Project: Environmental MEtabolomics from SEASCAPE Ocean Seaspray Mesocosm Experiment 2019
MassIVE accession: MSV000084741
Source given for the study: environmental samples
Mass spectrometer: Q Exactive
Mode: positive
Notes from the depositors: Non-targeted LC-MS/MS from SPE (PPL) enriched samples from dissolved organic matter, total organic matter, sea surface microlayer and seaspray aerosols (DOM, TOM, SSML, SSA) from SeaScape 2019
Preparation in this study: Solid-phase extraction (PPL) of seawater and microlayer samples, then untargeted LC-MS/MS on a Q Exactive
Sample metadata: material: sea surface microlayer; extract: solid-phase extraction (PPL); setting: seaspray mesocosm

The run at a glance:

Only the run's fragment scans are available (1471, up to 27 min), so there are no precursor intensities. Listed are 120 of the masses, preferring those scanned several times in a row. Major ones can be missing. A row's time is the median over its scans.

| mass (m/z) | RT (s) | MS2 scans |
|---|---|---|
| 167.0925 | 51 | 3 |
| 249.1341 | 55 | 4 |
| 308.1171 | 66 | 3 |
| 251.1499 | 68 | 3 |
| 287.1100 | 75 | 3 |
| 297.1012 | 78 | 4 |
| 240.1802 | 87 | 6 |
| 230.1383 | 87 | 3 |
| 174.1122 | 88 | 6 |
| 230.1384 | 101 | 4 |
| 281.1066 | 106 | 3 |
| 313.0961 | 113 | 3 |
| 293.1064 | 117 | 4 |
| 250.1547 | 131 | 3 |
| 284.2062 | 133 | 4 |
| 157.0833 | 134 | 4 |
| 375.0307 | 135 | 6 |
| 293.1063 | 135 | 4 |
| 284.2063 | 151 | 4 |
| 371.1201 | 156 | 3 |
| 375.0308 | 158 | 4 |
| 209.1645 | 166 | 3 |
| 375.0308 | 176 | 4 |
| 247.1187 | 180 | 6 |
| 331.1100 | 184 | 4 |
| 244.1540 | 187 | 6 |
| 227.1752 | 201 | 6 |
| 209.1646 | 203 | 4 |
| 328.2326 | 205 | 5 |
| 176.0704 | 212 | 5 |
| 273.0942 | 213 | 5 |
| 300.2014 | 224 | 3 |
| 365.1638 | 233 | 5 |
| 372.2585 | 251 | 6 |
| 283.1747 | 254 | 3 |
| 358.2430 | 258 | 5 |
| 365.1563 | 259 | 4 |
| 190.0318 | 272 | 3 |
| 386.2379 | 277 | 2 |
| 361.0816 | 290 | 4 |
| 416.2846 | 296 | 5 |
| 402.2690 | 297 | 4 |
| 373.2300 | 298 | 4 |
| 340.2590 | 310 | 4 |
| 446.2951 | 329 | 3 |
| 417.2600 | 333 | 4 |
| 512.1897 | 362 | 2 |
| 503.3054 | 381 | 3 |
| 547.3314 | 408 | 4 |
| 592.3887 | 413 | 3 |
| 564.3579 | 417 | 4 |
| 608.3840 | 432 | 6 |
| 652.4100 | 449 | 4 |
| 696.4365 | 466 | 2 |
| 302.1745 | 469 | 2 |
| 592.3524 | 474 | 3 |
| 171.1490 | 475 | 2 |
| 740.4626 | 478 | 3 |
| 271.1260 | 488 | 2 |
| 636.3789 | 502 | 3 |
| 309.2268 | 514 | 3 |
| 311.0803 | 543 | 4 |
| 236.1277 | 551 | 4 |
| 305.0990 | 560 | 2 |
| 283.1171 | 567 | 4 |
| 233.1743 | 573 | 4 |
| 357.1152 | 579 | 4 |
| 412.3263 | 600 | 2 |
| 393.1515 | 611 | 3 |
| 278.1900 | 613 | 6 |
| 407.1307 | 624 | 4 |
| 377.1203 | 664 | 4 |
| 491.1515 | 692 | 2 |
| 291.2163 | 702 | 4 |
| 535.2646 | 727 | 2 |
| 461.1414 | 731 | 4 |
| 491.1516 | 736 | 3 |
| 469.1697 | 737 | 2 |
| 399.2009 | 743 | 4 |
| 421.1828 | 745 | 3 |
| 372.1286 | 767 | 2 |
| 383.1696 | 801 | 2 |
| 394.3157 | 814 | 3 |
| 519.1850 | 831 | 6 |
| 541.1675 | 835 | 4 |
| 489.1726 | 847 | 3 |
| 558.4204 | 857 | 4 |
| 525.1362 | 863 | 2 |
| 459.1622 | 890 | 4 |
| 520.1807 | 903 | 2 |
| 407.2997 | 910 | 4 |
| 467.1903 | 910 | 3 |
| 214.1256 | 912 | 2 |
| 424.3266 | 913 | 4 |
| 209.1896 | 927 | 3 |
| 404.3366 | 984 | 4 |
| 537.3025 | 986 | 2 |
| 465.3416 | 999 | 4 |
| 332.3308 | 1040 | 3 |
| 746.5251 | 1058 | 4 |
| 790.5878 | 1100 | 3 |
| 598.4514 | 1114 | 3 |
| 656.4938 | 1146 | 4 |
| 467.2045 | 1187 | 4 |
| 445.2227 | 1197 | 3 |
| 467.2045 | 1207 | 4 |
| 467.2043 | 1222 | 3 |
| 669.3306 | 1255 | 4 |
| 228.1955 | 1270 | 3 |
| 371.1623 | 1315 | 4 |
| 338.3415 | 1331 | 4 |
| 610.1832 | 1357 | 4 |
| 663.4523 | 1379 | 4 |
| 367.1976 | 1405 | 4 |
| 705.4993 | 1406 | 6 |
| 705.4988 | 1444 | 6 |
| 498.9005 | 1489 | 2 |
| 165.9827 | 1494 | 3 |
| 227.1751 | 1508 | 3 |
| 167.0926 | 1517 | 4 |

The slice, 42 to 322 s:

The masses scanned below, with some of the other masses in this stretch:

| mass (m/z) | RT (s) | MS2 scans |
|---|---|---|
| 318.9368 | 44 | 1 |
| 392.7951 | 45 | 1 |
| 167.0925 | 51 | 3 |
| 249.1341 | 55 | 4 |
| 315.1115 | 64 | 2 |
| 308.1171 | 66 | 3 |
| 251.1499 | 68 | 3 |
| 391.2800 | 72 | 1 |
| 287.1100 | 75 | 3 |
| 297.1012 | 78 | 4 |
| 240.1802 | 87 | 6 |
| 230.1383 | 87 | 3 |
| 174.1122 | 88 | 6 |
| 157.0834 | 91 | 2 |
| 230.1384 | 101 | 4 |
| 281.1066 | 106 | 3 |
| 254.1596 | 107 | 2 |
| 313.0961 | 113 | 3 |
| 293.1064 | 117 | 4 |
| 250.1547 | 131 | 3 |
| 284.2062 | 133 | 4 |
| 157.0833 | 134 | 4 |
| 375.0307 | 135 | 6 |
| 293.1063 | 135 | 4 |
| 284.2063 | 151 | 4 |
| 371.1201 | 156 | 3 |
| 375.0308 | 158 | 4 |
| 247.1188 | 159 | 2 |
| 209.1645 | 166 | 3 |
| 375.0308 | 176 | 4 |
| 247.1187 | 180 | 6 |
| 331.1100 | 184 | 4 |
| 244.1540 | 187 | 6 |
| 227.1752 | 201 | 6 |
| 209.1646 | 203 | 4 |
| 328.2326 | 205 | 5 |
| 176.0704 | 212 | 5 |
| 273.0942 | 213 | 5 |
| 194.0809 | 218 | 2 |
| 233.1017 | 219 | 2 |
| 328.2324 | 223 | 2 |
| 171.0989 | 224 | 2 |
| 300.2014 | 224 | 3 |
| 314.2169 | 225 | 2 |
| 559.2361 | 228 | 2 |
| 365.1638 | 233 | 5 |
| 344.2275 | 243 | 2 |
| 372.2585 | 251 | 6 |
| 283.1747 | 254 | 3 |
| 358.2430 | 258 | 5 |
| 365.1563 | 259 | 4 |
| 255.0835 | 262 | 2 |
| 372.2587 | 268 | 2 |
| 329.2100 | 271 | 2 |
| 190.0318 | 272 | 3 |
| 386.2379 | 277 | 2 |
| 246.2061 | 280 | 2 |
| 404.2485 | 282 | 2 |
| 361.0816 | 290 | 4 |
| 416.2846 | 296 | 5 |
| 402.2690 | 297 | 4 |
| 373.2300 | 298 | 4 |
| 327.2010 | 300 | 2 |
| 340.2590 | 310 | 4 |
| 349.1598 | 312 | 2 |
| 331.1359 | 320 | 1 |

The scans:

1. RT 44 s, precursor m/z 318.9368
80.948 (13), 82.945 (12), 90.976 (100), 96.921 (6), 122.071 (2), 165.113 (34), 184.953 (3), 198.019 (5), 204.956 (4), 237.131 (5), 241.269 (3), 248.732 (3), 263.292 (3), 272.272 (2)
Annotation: Reads as inorganic or metal-containing ion. Estimated probability 0.80.

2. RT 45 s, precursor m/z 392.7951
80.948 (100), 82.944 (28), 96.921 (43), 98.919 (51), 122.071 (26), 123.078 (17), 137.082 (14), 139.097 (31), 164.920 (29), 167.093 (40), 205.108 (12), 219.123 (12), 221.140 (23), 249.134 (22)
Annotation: Reads as inorganic or metal-containing ion. A better scan would help confirm this. Estimated probability 0.78.

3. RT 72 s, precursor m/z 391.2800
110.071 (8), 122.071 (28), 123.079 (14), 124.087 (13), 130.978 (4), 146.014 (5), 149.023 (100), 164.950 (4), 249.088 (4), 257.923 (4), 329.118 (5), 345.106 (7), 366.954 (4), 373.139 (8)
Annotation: Low-mass fragments fit 124.087 C6H10N3+, 122.071 C6H8N3+, 110.071 C5H8N3+.

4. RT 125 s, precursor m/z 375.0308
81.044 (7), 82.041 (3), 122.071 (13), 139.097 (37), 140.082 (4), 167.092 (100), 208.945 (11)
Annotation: Low-mass fragments fit 167.092 C7H11N4O+, 139.097 C6H11N4+, 122.071 C6H8N3+, 81.044 C4H5N2+. Candidate ion formulas, none certain: C16H12ClN4O3S+ 0.32; C15H12N4O4PS+ 0.10.

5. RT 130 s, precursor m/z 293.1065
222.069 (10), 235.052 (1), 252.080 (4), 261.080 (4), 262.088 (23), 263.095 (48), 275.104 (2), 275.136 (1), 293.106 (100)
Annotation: Losses from the precursor: CH2O to 263.095. Candidate ion formulas, none certain: C13H17N4O2S+ 0.87. Top candidate: [M+H]+ of C13H16N4O2S. If C13H17N4O2S+: fragments: 263.095 C12H15N4OS+, 261.080 C12H13N4OS+, 252.080 C11H14N3O2S+, 222.069 C10H12N3OS+.

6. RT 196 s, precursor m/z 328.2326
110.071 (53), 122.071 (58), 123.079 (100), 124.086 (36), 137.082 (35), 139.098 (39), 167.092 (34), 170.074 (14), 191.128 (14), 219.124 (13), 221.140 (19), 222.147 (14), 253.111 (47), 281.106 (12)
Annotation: Best ion formula, uncertain: C14H34NO7+. A better scan would help confirm this. Some main peaks are unassigned, so the spectrum may be mixed.

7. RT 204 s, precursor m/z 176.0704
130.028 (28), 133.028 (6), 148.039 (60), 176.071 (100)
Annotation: Tentatively 2-ethylisoindole-1,3-dione, CCN1C(=O)c2ccccc2C1=O (C10H9NO2, [M+H]+). Estimated probability 0.57.
Possible structures for C10H9NO2 [M+H]+ (probability):
  2-ethylisoindole-1,3-dione, CCN1C(=O)c2ccccc2C1=O 0.57
  none of these 0.43
Peak assignments:
  133.028 C8H5O2+ (C2H5N lost)
  148.039 C8H6NO2+ (C2H4 lost)
  176.071 precursor

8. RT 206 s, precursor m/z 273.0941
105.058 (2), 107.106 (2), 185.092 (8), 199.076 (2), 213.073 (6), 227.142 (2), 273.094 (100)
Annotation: Best ion formula, uncertain: C10H18NaO7+. A better scan would help confirm this.

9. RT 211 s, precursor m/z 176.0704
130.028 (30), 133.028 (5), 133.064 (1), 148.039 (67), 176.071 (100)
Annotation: Tentatively 2-ethylisoindole-1,3-dione, CCN1C(=O)c2ccccc2C1=O (C10H9NO2, [M+H]+). Estimated probability 0.57.
Possible structures for C10H9NO2 [M+H]+ (probability):
  2-ethylisoindole-1,3-dione, CCN1C(=O)c2ccccc2C1=O 0.57
  none of these 0.43
Peak assignments:
  133.028 C8H5O2+ (C2H5N lost)
  148.039 C8H6NO2+ (C2H4 lost)
  176.071 precursor

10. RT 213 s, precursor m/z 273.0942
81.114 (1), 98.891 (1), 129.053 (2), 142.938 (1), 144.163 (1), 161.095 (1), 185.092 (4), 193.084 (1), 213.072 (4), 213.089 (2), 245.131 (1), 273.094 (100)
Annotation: Best ion formula, uncertain: C10H18NaO7+. A better scan would help confirm this.

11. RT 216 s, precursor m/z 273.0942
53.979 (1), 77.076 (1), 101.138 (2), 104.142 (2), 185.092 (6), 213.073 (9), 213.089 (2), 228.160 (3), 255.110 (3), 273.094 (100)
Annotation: Best ion formula, uncertain: C10H18NaO7+. A better scan would help confirm this.

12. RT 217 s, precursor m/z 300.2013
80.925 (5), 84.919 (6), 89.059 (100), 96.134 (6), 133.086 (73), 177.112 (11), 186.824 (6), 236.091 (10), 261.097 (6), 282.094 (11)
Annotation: Likely Hexaethylene glycol, OCCOCCOCCOCCOCCOCCO (C12H26O7, [M+NH4]+). A better scan would help confirm this. Estimated probability 0.84.
Possible structures for C12H26O7 [M+NH4]+ (probability):
  Hexaethylene glycol, OCCOCCOCCOCCOCCOCCO 0.84
  none of these 0.16
Peak assignments:
  89.059 C4H9O2+ (*CCOCCO)
  133.086 C6H13O3+ (*CCOCCOCCO)

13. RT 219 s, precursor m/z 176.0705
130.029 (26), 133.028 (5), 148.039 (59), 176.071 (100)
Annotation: Tentatively 2-ethylisoindole-1,3-dione, CCN1C(=O)c2ccccc2C1=O (C10H9NO2, [M+H]+). Estimated probability 0.57.
Possible structures for C10H9NO2 [M+H]+ (probability):
  2-ethylisoindole-1,3-dione, CCN1C(=O)c2ccccc2C1=O 0.57
  none of these 0.43
Peak assignments:
  133.028 C8H5O2+ (C2H5N lost)
  148.039 C8H6NO2+ (C2H4 lost)
  176.071 precursor

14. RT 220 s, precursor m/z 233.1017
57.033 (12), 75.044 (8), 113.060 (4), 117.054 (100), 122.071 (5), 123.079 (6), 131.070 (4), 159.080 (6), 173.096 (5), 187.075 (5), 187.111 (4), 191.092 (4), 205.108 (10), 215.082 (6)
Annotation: Best ion formula, uncertain: C10H17O6+. This spectrum alone may not be enough to confirm it. Estimated probability 0.84.
Peak assignments:
  57.033 C3H5O+ (C7H12O5 lost)
  75.044 C3H7O2+ (C7H10O4 lost)
  113.060 C6H9O2+ (C4H8O4 lost)
  117.054 C5H9O3+ (C5H8O3 lost)
  123.079 C8H11O+ (C2H6O5 lost)
  131.070 C6H11O3+ (C4H6O3 lost)
  191.092 C8H15O5+ (C2H2O lost)

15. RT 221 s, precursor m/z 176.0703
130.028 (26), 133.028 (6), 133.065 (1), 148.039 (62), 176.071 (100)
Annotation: Tentatively 2-ethylisoindole-1,3-dione, CCN1C(=O)c2ccccc2C1=O (C10H9NO2, [M+H]+). Estimated probability 0.57.
Possible structures for C10H9NO2 [M+H]+ (probability):
  2-ethylisoindole-1,3-dione, CCN1C(=O)c2ccccc2C1=O 0.57
  none of these 0.43
Peak assignments:
  133.028 C8H5O2+ (C2H5N lost)
  148.039 C8H6NO2+ (C2H4 lost)
  176.071 precursor

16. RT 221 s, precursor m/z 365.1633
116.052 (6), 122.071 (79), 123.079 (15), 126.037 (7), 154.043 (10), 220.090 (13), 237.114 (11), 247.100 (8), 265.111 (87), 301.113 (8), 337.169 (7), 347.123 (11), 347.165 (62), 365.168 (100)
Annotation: Low-mass fragments fit 122.071 C6H8N3+.

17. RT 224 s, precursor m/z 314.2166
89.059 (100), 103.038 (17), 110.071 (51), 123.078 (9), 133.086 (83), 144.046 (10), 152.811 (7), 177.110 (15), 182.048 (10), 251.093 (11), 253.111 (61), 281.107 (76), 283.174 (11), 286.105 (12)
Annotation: Likely formula C13H28O7 ([M+NH4]+, ion C13H32NO7+).

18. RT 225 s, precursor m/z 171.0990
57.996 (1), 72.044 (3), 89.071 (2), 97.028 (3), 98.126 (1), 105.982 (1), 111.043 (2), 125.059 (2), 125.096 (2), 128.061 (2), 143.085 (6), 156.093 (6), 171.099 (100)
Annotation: Low-mass fragments fit 125.059 C7H9O2+, 111.043 C6H7O2+.

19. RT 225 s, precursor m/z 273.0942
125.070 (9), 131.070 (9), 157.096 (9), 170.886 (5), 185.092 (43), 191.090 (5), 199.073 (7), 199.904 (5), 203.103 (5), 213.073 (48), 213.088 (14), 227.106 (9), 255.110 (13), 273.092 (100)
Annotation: Losses from the precursor: C2H4O2 to 213.073. Low-mass fragments fit 131.070 C6H11O3+.

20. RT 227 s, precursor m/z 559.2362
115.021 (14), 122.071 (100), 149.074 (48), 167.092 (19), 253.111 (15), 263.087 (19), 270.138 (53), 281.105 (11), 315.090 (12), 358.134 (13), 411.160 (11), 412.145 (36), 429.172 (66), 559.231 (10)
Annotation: Likely formula C23H38N6O6S2 ([M+H]+, ion C23H39N6O6S2+). Estimated probability 0.82.
Possible structures for C23H38N6O6S2 [M+H]+ (probability):
  CC(=C(CCO)SSCCNC(=O)CCNC(=O)C(O)C(C)(C)CO)N(C=O)Cc1cnc(C)nc1N (in silico) 0.10
  none of these 0.90
Peak assignments:
  115.021 C5H7OS+
  122.071 C6H8N3+
  149.074 C5H13N2OS+
  167.092 C7H11N4O+
  253.111 C11H17N4OS+
  263.087 C10H19N2O2S2+
  270.138 C11H20N5OS+
  281.105 C11H21O6S+
  315.090 C7H19N6O4S2+
  358.134 C13H28NO6S2+
  412.145 C17H26N5O3S2+ (C6H13NO3 lost)
  429.172 C17H29N6O3S2+ (C6H10O3 lost)
  559.231 precursor

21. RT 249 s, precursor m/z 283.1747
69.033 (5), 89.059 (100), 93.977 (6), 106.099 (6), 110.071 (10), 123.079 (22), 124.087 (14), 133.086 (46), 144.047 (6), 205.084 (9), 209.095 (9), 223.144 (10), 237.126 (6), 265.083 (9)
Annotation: Tentatively Hexaethylene glycol, OCCOCCOCCOCCOCCOCCO or a related isomer (C12H26O7, [M+H]+). Estimated probability 0.69. Likely class: Organooxygen compounds.
Possible structures for C12H26O7 [M+H]+ (probability):
  Hexaethylene glycol, OCCOCCOCCOCCOCCOCCO 0.39
  none of these 0.61
Peak assignments:
  69.033 C4H5O+
  89.059 C4H9O2+ (C8H18O5 lost)
  133.086 C6H13O3+ (C6H14O4 lost)

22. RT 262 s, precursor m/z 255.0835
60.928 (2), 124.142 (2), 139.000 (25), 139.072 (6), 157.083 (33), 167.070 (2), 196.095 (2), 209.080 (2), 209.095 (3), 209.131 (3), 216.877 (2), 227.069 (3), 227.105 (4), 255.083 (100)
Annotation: Likely formula C10H16O6 ([M+Na]+, ion C10H16NaO6+). A better scan would help confirm this. Estimated probability 0.93.
Possible structures for C10H16O6 [M+Na]+ (probability):
  4-[2,2-bis(hydroxymethyl)butoxy]-4-oxobut-2-enoic acid, CCC(CO)(CO)COC(=O)C=CC(=O)O 0.17
  none of these 0.83
Peak assignments:
  139.000 C4H4NaO4+ (C6H12O2 lost)
  139.072 C6H12NaO2+ (C4H4O4 lost)
  157.083 C6H14NaO3+ (C4H2O3 lost)
  167.070 C9H11O3+
  255.083 precursor

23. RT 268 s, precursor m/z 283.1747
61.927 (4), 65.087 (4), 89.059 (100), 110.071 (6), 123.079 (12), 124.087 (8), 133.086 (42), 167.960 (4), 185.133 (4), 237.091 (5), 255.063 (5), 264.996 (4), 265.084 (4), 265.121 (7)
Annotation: Tentatively Hexaethylene glycol, OCCOCCOCCOCCOCCOCCO or a related isomer (C12H26O7, [M+H]+). Estimated probability 0.69. Likely class: Organooxygen compounds.
Possible structures for C12H26O7 [M+H]+ (probability):
  Hexaethylene glycol, OCCOCCOCCOCCOCCOCCO 0.39
  none of these 0.61
Peak assignments:
  89.059 C4H9O2+ (C8H18O5 lost)
  133.086 C6H13O3+ (C6H14O4 lost)

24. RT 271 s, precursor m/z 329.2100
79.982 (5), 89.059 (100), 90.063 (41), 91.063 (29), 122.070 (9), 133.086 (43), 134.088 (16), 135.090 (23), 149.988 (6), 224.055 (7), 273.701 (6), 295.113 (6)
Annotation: Low-mass fragments fit 133.086 C6H13O3+, 89.059 C4H9O2+.

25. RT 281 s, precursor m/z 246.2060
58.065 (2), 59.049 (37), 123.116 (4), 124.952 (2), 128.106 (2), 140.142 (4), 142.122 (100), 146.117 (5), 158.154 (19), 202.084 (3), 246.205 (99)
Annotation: Likely formula C13H27NO3 ([M+H]+, ion C13H28NO3+). Estimated probability 0.84.
Possible structures for C13H27NO3 [M+H]+ (probability):
  CC(C)(O)CON1C(C)(C)CC(O)CC1(C)C 0.50
  none of these 0.50
Peak assignments:
  59.049 C3H7O+ (C10H21NO2 lost)
  140.142 C9H18N+ (C4H10O3 lost)
  142.122 C8H16NO+ (C5H12O2 lost)
  146.117 C7H16NO2+ (C6H12O lost)
  158.154 C9H20NO+ (C4H8O2 lost)
  246.205 precursor

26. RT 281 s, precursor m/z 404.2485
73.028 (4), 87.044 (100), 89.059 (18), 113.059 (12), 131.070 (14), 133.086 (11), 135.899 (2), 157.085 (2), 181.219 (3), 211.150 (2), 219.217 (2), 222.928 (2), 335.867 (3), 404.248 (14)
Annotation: Best ion formula, uncertain: C16H38NO10+. This ion alone may not settle the call. Estimated probability 0.77.
Peak assignments:
  73.028 C3H5O2+
  87.044 C4H7O2+
  89.059 C4H9O2+
  113.059 C6H9O2+
  131.070 C6H11O3+
  133.086 C6H13O3+
  404.248 precursor

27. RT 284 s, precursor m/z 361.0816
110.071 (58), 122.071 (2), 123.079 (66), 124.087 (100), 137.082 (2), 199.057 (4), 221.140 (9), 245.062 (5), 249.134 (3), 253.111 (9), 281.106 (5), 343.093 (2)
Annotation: Low-mass fragments fit 124.087 C6H10N3+, 110.071 C5H8N3+.

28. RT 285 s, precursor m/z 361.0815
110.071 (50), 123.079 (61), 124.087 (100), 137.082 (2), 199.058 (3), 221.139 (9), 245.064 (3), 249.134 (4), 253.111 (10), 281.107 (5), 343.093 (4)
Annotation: Low-mass fragments fit 124.087 C6H10N3+, 110.071 C5H8N3+.

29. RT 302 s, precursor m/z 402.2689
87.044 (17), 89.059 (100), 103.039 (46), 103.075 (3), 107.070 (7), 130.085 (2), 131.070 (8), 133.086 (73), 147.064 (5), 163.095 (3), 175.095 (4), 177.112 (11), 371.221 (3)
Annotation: Tentatively COCCOCCOCCOCCOCCOCCOCCOCCO (C17H36O9, [M+NH4]+). Estimated probability 0.57.
Possible structures for C17H36O9 [M+NH4]+ (probability):
  COCCOCCOCCOCCOCCOCCOCCOCCO 0.57
  none of these 0.43
Peak assignments:
  87.044 C4H7O2+
  89.059 C4H9O2+
  103.039 C4H7O3+
  107.070 C4H11O3+
  131.070 C6H11O3+
  133.086 C6H13O3+
  147.064 C6H11O4+
  177.112 C8H17O4+

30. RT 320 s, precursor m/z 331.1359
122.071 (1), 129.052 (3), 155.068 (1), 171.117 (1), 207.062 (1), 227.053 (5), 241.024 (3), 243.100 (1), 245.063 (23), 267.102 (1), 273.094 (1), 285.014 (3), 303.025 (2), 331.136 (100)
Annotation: Likely formula C13H24O8 ([M+Na]+, ion C13H24NaO8+). A better scan would help confirm this. Estimated probability 0.87.
Peak assignments:
  129.052 C4H10NaO3+
  155.068 C6H12NaO3+ (C7H12O5 lost)
  171.117 C13H15+
  227.053 C8H12NaO6+ (C5H12O2 lost)
  245.063 C8H14NaO7+ (C5H10O lost)
  273.094 C10H18NaO7+ (C3H6O lost)
  331.136 precursor

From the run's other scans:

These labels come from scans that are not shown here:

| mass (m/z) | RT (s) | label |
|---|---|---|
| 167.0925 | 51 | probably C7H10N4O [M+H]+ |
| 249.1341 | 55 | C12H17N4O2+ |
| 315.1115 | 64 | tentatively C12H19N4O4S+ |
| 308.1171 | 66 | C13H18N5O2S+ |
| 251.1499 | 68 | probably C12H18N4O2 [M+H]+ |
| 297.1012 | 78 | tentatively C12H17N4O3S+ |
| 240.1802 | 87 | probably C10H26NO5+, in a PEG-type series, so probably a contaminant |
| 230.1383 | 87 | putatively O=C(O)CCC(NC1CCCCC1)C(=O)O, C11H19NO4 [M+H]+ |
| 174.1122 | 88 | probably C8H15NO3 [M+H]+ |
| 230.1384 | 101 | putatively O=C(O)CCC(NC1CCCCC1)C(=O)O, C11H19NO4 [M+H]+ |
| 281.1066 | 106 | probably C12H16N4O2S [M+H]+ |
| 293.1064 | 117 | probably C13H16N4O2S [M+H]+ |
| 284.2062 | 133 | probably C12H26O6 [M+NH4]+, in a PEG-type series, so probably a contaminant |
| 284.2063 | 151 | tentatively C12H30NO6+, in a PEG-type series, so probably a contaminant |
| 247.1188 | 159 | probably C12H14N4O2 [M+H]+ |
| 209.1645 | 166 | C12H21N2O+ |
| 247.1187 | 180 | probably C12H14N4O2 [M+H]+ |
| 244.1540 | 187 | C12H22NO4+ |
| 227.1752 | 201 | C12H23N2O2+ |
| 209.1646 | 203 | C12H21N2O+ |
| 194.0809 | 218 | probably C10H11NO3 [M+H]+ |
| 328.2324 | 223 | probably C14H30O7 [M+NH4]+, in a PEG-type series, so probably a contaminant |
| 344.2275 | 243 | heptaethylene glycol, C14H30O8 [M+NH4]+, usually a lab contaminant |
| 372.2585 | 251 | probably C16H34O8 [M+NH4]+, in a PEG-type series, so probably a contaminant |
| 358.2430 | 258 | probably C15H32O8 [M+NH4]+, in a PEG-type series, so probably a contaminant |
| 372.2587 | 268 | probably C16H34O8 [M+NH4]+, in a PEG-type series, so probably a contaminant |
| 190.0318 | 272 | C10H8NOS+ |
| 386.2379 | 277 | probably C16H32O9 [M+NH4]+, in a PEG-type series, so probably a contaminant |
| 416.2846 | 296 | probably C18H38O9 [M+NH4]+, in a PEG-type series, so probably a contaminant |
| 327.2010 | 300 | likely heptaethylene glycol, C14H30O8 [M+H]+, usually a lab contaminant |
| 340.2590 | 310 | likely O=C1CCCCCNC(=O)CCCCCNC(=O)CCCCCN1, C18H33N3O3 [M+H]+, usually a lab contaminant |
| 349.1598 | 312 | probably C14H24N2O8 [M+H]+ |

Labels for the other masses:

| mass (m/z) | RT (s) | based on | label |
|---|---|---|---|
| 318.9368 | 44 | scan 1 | probably an inorganic or metal-containing ion |
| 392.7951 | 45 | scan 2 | probably an inorganic or metal-containing ion |
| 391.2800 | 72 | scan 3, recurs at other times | no label (perhaps background, or a peak's tail) |
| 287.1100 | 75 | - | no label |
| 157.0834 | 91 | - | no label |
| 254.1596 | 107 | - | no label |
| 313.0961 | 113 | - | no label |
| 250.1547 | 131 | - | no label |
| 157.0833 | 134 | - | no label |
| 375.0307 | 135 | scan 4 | no label |
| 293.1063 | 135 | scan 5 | no label |
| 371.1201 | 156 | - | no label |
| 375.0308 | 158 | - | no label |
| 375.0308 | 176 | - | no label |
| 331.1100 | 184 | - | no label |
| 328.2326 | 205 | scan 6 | tentatively C14H34NO7+ (the spectrum may be mixed), in a PEG-type series, so probably a contaminant |
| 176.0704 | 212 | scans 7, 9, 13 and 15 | tentatively 2-ethylisoindole-1,3-dione, C10H9NO2 [M+H]+ |
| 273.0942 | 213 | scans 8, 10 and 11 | tentatively C10H18NaO7+ |
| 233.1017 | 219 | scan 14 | tentatively C10H17O6+ |
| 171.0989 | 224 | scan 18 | no label |
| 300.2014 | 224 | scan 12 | likely Hexaethylene glycol, C12H26O7 [M+NH4]+, usually a lab contaminant |
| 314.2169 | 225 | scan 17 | probably C13H28O7 [M+NH4]+, in a PEG-type series, so probably a contaminant |
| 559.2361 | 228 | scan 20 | probably C23H38N6O6S2 [M+H]+ |
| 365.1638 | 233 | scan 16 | no label |
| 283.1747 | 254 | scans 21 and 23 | tentatively Hexaethylene glycol or an isomer, C12H26O7 [M+H]+, usually a lab contaminant |
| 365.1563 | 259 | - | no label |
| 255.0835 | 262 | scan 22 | probably C10H16O6 [M+Na]+ |
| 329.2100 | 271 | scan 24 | no label |
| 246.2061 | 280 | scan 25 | probably C13H27NO3 [M+H]+ |
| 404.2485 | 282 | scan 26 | tentatively C16H38NO10+ |
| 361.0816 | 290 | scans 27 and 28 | no label |
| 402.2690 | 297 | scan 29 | tentatively COCCOCCOCCOCCOCCOCCOCCOCCO, C17H36O9 [M+NH4]+, usually a lab contaminant |
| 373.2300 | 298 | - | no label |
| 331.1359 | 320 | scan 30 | probably C13H24O8 [M+Na]+ |